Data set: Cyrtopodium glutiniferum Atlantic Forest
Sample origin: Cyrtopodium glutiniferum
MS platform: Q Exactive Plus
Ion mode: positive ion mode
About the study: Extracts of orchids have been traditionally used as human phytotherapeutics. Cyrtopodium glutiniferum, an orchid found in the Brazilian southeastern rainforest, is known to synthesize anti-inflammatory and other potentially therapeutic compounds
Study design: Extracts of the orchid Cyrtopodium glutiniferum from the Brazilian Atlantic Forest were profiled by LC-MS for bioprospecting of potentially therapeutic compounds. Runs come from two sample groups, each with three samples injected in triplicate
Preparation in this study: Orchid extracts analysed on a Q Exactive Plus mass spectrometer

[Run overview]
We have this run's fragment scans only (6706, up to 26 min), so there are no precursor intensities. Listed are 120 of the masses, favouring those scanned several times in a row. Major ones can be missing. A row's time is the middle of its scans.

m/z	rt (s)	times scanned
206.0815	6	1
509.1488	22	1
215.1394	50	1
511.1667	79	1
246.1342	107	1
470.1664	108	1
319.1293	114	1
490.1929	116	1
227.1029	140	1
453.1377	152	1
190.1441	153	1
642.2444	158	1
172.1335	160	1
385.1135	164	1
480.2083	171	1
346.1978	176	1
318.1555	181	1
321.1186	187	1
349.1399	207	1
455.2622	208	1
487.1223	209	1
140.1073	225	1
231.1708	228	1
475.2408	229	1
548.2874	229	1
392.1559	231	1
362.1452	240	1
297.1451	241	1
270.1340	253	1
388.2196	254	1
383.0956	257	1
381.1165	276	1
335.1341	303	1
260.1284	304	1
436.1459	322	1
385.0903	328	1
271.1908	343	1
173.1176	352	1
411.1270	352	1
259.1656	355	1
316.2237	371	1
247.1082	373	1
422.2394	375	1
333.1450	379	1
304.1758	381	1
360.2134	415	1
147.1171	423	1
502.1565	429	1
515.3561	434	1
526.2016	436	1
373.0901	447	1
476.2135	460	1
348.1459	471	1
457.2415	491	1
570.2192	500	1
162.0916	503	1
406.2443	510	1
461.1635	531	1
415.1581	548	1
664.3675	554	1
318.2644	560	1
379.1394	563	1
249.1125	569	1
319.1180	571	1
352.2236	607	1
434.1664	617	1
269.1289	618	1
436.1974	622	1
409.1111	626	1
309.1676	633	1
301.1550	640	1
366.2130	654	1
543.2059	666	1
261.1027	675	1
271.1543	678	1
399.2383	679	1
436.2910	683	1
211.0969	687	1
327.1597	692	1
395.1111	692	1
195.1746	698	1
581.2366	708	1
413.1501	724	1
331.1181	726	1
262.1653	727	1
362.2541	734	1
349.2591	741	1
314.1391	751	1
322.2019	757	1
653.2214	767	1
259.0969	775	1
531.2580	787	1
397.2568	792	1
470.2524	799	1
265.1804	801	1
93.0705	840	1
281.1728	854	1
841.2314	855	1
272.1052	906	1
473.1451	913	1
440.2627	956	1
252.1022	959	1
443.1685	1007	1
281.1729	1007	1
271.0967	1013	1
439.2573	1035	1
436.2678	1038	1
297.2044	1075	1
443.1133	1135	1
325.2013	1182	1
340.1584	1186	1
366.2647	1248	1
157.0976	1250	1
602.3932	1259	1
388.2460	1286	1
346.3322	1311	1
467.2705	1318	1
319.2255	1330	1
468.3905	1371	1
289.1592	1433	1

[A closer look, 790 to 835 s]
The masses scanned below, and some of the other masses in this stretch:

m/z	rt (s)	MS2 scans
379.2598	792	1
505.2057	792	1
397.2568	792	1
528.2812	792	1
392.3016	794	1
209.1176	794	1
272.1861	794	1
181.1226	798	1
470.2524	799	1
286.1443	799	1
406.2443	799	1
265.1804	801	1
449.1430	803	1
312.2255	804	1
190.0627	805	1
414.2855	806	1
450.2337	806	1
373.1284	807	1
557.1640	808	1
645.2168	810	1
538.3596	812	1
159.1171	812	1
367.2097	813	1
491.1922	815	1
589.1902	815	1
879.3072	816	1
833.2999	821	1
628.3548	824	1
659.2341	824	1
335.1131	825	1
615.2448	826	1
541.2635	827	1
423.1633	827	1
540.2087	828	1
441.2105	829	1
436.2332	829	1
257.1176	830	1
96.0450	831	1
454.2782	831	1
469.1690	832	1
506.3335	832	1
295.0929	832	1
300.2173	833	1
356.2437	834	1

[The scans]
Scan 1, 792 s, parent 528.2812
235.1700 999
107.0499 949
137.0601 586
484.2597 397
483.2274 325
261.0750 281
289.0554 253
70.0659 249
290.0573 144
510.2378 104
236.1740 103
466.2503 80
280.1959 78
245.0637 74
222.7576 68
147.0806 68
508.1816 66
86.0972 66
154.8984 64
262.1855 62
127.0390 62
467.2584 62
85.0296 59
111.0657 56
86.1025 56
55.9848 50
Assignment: Ion formula probably C26H42NO10+. Estimated probability 0.60.
Assigned peaks:
- 85.0296: C4H5O2+
- 107.0499: C7H7O+
- 127.0390: C6H7O3+
- 137.0601: C8H9O2+
- 147.0806: C10H11O+
- 235.1700: C15H23O2+

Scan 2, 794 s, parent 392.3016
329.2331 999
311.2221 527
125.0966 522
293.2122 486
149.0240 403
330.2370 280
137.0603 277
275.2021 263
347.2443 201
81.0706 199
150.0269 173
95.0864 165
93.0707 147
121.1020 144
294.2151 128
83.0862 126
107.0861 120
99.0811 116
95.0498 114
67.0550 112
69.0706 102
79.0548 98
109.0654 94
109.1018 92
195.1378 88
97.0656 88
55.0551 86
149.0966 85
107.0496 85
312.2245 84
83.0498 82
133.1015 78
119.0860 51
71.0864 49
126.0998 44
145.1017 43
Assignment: Ion formula probably C20H42NO6+. Estimated probability 0.59.
Assigned peaks:
- 55.0551: C4H7+
- 67.0550: C5H7+
- 69.0706: C5H9+
- 71.0864: C5H11+
- 79.0548: C6H7+
- 81.0706: C6H9+
- 83.0498: C5H7O+
- 83.0862: C6H11+
- 93.0707: C7H9+
- 95.0498: C6H7O+
- 95.0864: C7H11+
- 97.0656: C6H9O+
- 99.0811: C6H11O+
- 107.0496: C7H7O+
- 107.0861: C8H11+
- 109.0654: C7H9O+
- 109.1018: C8H13+
- 119.0860: C9H11+
- 121.1020: C9H13+
- 125.0966: C8H13O+
- 133.1015: C10H13+
- 137.0603: C8H9O2+
- 145.1017: C11H13+
- 149.0966: C10H13O+
- 275.2021: C18H27O2+
- 293.2122: C18H29O3+
- 329.2331: C18H33O5+
- 347.2443: C18H35O6+

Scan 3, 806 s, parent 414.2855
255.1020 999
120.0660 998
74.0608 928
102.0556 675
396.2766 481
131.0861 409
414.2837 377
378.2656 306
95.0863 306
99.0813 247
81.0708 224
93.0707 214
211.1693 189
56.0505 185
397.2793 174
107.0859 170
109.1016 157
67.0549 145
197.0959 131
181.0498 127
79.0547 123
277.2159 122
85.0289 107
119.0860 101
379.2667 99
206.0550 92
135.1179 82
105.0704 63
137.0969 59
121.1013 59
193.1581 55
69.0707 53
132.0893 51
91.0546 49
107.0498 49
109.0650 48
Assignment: C22H40NO6+; most likely C22H39NO6 as [M+H]+. No structure assigned. Estimated probability 0.97.
Assigned peaks:
- 56.0505: C3H6N+
- 67.0549: C5H7+
- 69.0707: C5H9+
- 74.0608: C3H8NO+
- 79.0547: C6H7+
- 81.0708: C6H9+
- 85.0289: C4H5O2+
- 91.0546: C7H7+
- 93.0707: C7H9+
- 95.0863: C7H11+
- 99.0813: C6H11O+
- 102.0556: C4H8NO2+
- 105.0704: C8H9+
- 107.0498: C7H7O+
- 107.0859: C8H11+
- 109.0650: C7H9O+
- 109.1016: C8H13+
- 119.0860: C9H11+
- 120.0660: C4H10NO3+
- 121.1013: C9H13+
- 131.0861: C10H11+
- 135.1179: C10H15+
- 137.0969: C9H13O+
- 181.0498: C9H9O4+
- 378.2656: C22H36NO4+
- 396.2766: C22H38NO5+
- 414.2837: C22H40NO6+ precursor

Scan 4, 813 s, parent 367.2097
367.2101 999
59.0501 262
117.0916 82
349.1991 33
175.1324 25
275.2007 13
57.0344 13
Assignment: C18H32NaO6+; most likely C18H32O6 as [M+Na]+. No structure assigned. Estimated probability 0.81.
Assigned peaks:
- 57.0344: C3H5O+
- 59.0501: C3H7O+
- 117.0916: C6H13O2+
- 367.2101: C18H32NaO6+ precursor

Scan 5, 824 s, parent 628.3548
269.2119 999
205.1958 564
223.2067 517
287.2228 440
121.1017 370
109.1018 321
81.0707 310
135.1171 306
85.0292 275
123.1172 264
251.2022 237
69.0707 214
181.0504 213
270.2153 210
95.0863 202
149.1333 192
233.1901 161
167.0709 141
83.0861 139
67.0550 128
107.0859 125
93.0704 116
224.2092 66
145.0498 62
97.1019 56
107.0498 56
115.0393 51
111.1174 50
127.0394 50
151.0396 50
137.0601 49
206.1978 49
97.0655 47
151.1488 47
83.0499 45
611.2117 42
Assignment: C28H54NO14+; most likely C28H50O14 as [M+NH4]+. No structure assigned. Estimated probability 0.97.
Ranked candidates for C28H50O14 [M+NH4]+:
- O=C(CCCCCCCCCCCCCCC(=O)OC1OC(CO)C(O)C(O)C1O)OC1OC(CO)C(O)C(O)C1O (in silico) (0.09)
- O=C(O)CCCCCCCCCCCCCCC(=O)OC1OC(CO)C(O)C(O)C1OC1OC(CO)C(O)C(O)C1O (in silico) (0.03)
- none of these (0.88)
Assigned peaks:
- 67.0550: C5H7+
- 69.0707: C5H9+
- 81.0707: C6H9+
- 83.0499: C5H7O+
- 83.0861: C6H11+
- 85.0292: C4H5O2+
- 93.0704: C7H9+
- 95.0863: C7H11+
- 97.0655: C6H9O+
- 97.1019: C7H13+
- 107.0498: C7H7O+
- 107.0859: C8H11+
- 109.1018: C8H13+
- 111.1174: C8H15+
- 115.0393: C5H7O3+
- 121.1017: C9H13+
- 123.1172: C9H15+
- 127.0394: C6H7O3+
- 135.1171: C10H15+
- 137.0601: C8H9O2+
- 145.0498: C6H9O4+
- 149.1333: C11H17+
- 151.0396: C8H7O3+
- 151.1488: C11H19+
- 167.0709: C9H11O3+
- 181.0504: C9H9O4+
- 205.1958: C15H25+
- 223.2067: C15H27O+
- 251.2022: C16H27O2+
- 269.2119: C16H29O3+
- 287.2228: C16H31O4+

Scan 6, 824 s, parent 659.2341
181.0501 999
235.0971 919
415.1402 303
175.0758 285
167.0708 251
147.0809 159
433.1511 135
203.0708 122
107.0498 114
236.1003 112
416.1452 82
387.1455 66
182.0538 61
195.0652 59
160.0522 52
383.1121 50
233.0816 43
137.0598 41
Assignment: C33H39O14+; most likely C33H38O14 as [M+H]+. No structure assigned. Estimated probability 0.96. Class: Furanoid lignans.
Assigned peaks:
- 107.0498: C7H7O+
- 137.0598: C8H9O2+
- 147.0809: C10H11O+
- 167.0708: C9H11O3+
- 175.0758: C11H11O2+
- 181.0501: C9H9O4+
- 203.0708: C12H11O3+
- 233.0816: C13H13O4+
- 235.0971: C13H15O4+
- 387.1455: C21H23O7+
- 415.1402: C22H23O8+
- 433.1511: C22H25O9+

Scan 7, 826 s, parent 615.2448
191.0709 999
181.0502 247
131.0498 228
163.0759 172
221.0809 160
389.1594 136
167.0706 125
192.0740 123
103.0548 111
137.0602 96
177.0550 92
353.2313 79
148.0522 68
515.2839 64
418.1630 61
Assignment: C32H39O12+; most likely C32H38O12 as [M+H]+. No structure assigned. Estimated probability 0.97. Class: Furanoid lignans.
Ranked candidates for C32H38O12 [M+H]+:
- buddlenol C, COc1cc(C(O)C(CO)Oc2c(OC)cc(C3OCC4C(c5cc(OC)c(O)c(OC)c5)OCC34)cc2OC)ccc1O (0.18)
- none of these (0.82)
Assigned peaks:
- 103.0548: C8H7+
- 131.0498: C9H7O+
- 137.0602: C8H9O2+
- 163.0759: C10H11O2+
- 167.0706: C9H11O3+
- 177.0550: C10H9O3+
- 181.0502: C9H9O4+
- 191.0709: C11H11O3+

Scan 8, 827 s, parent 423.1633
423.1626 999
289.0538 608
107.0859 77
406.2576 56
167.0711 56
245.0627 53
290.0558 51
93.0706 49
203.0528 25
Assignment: C19H28NaO9+; most likely C19H28O9 as [M+Na]+. No structure assigned. Estimated probability 0.93. Class: Prenol lipids.
Assigned peaks:
- 93.0706: C7H9+
- 107.0859: C8H11+
- 167.0711: C9H11O3+
- 203.0528: C6H12NaO6+
- 289.0538: C9H14NaO9+
- 423.1626: C19H28NaO9+ precursor

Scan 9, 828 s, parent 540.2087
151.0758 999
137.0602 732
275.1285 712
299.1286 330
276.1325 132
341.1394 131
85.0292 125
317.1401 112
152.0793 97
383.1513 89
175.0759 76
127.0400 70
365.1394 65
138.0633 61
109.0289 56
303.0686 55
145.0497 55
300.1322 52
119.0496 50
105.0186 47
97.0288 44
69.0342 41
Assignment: C25H34NO12+; most likely C25H30O12 as [M+NH4]+. No structure assigned. Estimated probability 0.99. Class: Stilbenes.
Assigned peaks:
- 69.0342: C4H5O+
- 85.0292: C4H5O2+
- 97.0288: C5H5O2+
- 105.0186: C3H5O4+
- 109.0289: C6H5O2+
- 119.0496: C8H7O+
- 127.0400: C6H7O3+
- 137.0602: C8H9O2+
- 145.0497: C6H9O4+
- 151.0758: C9H11O2+
- 175.0759: C11H11O2+
- 275.1285: C16H19O4+
- 299.1286: C18H19O4+
- 317.1401: C18H21O5+
- 341.1394: C20H21O5+
- 365.1394: C22H21O5+
- 383.1513: C22H23O6+

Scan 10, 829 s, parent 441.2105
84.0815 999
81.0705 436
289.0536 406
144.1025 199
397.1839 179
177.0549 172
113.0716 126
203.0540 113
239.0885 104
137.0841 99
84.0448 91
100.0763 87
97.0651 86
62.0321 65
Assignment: Low-mass fragments fit 144.1025 C7H14NO2+, 113.0716 C5H9N2O+, 100.0763 C5H10NO+, 97.0651 C6H9O+, 84.0815 C5H10N+, 84.0448 C4H6NO+, 81.0705 C6H9+.

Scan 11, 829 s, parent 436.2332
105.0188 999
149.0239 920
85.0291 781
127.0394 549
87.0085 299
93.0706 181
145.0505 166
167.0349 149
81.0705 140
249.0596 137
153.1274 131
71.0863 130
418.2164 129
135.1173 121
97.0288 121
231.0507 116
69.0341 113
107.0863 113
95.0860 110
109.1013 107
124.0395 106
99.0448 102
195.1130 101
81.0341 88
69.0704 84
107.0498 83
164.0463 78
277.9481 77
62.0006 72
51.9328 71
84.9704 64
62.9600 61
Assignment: Low-mass fragments fit 145.0505 C6H9O4+, 135.1173 C10H15+, 127.0394 C6H7O3+, 124.0395 C6H6NO2+, 109.1013 C8H13+, 107.0863 C8H11+, 107.0498 C7H7O+, 105.0188 C3H5O4+, 99.0448 C5H7O2+, 97.0288 C5H5O2+, 95.0860 C7H11+, 93.0706 C7H9+, 87.0085 C3H3O3+, 85.0291 C4H5O2+, 81.0705 C6H9+, 81.0341 C5H5O+, 71.0863 C5H11+, 69.0704 C5H9+, 69.0341 C4H5O+. Candidate ion formulas, none certain: C23H34NO7+ 0.46.

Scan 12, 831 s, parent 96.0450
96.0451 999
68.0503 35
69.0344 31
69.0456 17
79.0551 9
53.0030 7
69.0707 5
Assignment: Ion formula probably C5H6NO+. Estimated probability 0.57.
Assigned peaks:
- 53.0030: C3HO+
- 68.0503: C4H6N+
- 69.0344: C4H5O+
- 96.0451: C5H6NO+ precursor

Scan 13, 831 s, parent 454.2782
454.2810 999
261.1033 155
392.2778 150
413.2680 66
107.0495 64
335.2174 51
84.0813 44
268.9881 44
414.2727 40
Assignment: The ion is C22H41NNaO7+. A better scan would help confirm this.

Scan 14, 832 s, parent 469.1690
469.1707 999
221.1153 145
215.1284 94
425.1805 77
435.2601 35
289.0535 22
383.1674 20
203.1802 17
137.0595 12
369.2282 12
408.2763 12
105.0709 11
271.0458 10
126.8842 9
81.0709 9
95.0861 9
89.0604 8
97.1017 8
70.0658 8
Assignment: C20H30NaO11+; most likely C20H30O11 as [M+Na]+. No structure assigned. Estimated probability 0.96.
Assigned peaks:
- 81.0709: C6H9+
- 89.0604: C4H9O2+
- 95.0861: C7H11+
- 97.1017: C7H13+
- 105.0709: C8H9+
- 137.0595: C8H9O2+
- 203.1802: C15H23+
- 215.1284: C11H19O4+
- 221.1153: C11H18NaO3+
- 271.0458: C11H11O8+
- 425.1805: C19H30NaO9+
- 469.1707: C20H30NaO11+ precursor

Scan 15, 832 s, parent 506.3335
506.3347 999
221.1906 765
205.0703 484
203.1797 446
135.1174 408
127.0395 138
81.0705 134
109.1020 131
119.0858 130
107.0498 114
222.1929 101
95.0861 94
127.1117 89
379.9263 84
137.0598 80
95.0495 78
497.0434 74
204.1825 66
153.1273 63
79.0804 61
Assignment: Low-mass fragments fit 135.1174 C10H15+, 127.0395 C6H7O3+, 119.0858 C9H11+, 109.1020 C8H13+, 107.0498 C7H7O+, 95.0861 C7H11+, 95.0495 C6H7O+, 81.0705 C6H9+.

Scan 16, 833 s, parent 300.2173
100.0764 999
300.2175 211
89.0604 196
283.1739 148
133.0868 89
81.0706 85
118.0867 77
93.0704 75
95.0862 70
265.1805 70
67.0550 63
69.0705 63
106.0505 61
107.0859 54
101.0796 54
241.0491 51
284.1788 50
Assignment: Tentatively the lipid FA 13:1 amide of serine (C16H29NO4, [M+H]+). Estimated probability 0.56.
Assigned peaks:
- 67.0550: C5H7+
- 69.0705: C5H9+
- 81.0706: C6H9+
- 93.0704: C7H9+
- 95.0862: C7H11+
- 100.0764: C5H10NO+
- 106.0505: C3H8NO3+
- 107.0859: C8H11+
- 118.0867: C5H12NO2+
- 265.1805: C16H25O3+
- 300.2175: C16H30NO4+ precursor

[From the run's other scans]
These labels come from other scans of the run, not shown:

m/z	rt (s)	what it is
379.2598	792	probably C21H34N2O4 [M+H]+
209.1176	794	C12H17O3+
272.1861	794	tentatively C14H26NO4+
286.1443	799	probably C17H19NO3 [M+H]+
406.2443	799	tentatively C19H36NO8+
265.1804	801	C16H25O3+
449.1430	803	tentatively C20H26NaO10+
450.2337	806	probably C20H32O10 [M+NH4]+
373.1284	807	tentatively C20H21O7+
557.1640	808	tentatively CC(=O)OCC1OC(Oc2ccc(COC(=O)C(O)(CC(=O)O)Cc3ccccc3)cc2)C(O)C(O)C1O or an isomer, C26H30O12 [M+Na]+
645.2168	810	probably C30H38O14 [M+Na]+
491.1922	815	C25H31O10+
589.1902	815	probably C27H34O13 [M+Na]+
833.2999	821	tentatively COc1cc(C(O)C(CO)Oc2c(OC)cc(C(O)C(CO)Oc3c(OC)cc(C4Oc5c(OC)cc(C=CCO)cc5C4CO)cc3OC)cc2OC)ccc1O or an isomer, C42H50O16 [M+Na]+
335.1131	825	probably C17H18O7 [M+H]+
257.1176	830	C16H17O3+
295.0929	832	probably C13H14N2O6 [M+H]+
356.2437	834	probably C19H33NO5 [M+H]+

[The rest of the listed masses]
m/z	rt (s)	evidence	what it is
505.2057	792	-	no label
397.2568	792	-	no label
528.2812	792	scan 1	tentatively C26H42NO10+
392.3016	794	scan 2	tentatively C20H42NO6+
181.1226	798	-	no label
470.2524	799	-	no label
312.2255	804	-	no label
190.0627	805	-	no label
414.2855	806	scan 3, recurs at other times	probably C22H39NO6 [M+H]+ (perhaps background, or a peak's tail)
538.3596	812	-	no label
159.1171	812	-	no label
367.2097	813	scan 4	probably C18H32O6 [M+Na]+
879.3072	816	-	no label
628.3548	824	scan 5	probably C28H50O14 [M+NH4]+
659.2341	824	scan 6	probably C33H38O14 [M+H]+
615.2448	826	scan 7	probably C32H38O12 [M+H]+
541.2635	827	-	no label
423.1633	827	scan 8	probably C19H28O9 [M+Na]+
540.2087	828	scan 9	probably C25H30O12 [M+NH4]+
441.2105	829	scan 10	no label
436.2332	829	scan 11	no label
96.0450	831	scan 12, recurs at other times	tentatively C5H6NO+ (perhaps background, or a peak's tail)
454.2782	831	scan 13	probably C22H41NNaO7+
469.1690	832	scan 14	probably C20H30O11 [M+Na]+
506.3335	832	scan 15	no label
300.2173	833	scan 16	tentatively FA 13:1 amide of serine, C16H29NO4 [M+H]+